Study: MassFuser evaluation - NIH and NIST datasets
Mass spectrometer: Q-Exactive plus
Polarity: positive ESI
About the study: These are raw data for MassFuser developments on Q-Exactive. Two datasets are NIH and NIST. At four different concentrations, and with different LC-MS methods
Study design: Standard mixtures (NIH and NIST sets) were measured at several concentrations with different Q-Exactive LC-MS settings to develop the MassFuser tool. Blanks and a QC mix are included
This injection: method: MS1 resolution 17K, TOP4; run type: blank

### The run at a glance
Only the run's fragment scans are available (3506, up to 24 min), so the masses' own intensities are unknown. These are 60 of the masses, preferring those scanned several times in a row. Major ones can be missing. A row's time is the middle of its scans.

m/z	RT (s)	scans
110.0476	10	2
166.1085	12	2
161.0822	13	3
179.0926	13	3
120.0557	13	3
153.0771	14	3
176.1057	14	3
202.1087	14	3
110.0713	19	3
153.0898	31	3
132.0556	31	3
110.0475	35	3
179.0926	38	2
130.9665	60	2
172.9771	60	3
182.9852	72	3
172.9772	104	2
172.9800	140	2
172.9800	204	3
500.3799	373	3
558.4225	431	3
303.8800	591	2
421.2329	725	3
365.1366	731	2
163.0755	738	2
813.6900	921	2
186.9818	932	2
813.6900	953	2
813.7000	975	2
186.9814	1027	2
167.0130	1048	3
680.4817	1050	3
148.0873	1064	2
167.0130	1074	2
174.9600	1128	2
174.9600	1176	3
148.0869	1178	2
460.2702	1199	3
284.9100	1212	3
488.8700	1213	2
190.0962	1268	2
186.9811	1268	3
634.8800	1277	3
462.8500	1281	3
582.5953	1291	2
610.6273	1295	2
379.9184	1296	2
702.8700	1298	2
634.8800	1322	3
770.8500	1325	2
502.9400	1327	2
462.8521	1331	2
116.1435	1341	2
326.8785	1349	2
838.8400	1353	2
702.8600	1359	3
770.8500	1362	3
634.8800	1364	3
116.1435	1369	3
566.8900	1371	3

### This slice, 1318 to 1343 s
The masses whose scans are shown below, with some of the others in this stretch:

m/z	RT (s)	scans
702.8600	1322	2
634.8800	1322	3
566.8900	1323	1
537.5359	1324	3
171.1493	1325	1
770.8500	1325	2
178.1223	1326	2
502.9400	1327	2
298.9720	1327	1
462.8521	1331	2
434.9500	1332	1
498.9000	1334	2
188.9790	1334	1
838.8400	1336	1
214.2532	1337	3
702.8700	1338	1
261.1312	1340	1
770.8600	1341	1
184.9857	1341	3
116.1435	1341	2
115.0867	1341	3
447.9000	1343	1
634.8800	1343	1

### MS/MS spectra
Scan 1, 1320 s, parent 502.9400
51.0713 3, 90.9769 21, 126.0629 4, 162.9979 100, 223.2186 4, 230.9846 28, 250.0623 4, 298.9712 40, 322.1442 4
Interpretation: Reads as inorganic or metal-containing ion. (p = 0.80)

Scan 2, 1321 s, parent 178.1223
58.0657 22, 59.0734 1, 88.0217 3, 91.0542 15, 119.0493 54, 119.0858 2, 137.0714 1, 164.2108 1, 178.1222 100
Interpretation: Mass differences fit C3H9N to 119.0493. Assigned product ions: 119.0493 C8H7O+, 91.0542 C7H7+, 58.0657 C3H8N+. Likely formula C11H15NO ([M+H]+, ion C11H16NO+). (p = 0.81)

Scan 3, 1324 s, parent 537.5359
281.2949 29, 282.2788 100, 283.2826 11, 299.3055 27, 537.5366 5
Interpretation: [M+H]+ of C34H68N2O2; a weak lead is N-[2-(hexadecanoylamino)ethyl]hexadecanamide, CCCCCCCCCCCCCCCC(=O)NCCNC(=O)CCCCCCCCCCCCCCC or something close to it. (p = 0.68)

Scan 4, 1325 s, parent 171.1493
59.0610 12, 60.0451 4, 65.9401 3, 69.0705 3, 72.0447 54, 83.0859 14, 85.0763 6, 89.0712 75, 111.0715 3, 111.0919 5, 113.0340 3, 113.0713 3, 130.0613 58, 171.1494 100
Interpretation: Likely formula C9H18N2O ([M+H]+, ion C9H19N2O+). (p = 0.90).
Ranked candidates for C9H18N2O [M+H]+:
3-Cyclohexyl-1,1-dimethylurea, CN(C)C(=O)NC1CCCCC1, p=0.10
something else, p=0.90

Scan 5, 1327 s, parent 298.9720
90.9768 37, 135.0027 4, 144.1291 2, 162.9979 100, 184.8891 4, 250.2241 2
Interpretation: Ranked ion formulas (unconfirmed): C6H13KO7PS+ 0.17.

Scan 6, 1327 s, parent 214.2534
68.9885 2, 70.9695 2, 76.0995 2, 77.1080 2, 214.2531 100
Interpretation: Tentative composition C14H32N+.

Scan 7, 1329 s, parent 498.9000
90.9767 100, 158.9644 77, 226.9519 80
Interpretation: Reads as salt cluster ion. (p = 0.96)

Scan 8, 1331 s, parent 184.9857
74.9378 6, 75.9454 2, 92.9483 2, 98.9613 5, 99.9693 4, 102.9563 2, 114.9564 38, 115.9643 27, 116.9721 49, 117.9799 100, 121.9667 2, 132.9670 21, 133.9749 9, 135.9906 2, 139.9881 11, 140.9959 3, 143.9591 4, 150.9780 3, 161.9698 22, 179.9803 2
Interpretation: Reads as inorganic or metal-containing ion. (p = 0.80)

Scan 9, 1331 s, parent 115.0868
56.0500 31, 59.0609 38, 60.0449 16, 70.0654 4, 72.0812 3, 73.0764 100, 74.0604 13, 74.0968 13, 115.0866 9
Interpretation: Mass differences fit C2H2O to 73.0764. Likely formula C5H10N2O ([M+H]+, ion C5H11N2O+). (p = 0.90).
Ranked candidates for C5H10N2O [M+H]+:
N-(1-aminopropylidene)acetamide, CCC(N)=NC(C)=O, p=0.12
N-ethanimidoyl-N-methylacetamide, CC(=N)N(C)C(C)=O, p=0.05
something else, p=0.83

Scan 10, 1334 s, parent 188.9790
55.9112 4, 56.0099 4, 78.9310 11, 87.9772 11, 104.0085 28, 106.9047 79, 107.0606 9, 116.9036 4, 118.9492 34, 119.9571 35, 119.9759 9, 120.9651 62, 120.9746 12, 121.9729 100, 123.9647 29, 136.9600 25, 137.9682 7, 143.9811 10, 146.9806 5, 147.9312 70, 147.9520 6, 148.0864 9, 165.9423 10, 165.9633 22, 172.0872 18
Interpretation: Reads as inorganic or metal-containing ion. (p = 0.80)

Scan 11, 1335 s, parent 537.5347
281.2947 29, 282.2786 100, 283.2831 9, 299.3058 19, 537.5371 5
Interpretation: [M+H]+ of C34H68N2O2; a weak lead is N-[2-(hexadecanoylamino)ethyl]hexadecanamide, CCCCCCCCCCCCCCCC(=O)NCCNC(=O)CCCCCCCCCCCCCCC or something close to it. (p = 0.68) Likely class: Fatty Acyls.

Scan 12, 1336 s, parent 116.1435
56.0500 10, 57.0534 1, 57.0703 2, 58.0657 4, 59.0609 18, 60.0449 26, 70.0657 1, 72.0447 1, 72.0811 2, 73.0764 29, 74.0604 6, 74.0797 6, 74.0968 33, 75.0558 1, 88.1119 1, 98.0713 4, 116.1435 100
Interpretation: Mass differences fit C3H6 to 74.0968. Likely formula C7H17N ([M+H]+, ion C7H18N+).

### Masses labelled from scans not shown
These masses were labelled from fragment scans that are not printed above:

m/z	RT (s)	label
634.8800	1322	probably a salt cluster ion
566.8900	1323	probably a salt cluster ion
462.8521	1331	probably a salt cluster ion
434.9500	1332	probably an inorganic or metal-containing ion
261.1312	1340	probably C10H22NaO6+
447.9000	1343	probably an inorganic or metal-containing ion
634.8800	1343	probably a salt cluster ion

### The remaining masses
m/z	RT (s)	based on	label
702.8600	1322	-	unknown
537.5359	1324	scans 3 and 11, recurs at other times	tentatively N-[2-(hexadecanoylamino)ethyl]hexadecanamide or an isomer, C34H68N2O2 [M+H]+, usually a lab contaminant (perhaps background, or a peak's tail)
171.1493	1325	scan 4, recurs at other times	probably C9H18N2O [M+H]+ (perhaps background, or a peak's tail)
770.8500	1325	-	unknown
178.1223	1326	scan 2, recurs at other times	probably C11H15NO [M+H]+ (perhaps background, or a peak's tail)
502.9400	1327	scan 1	probably an inorganic or metal-containing ion
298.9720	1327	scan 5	unknown
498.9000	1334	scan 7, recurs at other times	probably a salt cluster ion (perhaps background, or a peak's tail)
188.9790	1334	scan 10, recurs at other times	probably an inorganic or metal-containing ion (perhaps background, or a peak's tail)
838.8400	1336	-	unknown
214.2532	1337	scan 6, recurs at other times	tentatively C14H32N+ (perhaps background, or a peak's tail)
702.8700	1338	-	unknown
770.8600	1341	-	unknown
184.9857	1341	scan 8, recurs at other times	probably an inorganic or metal-containing ion (perhaps background, or a peak's tail)
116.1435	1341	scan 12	probably C7H17N [M+H]+
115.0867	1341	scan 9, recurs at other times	probably C5H10N2O [M+H]+ (perhaps background, or a peak's tail)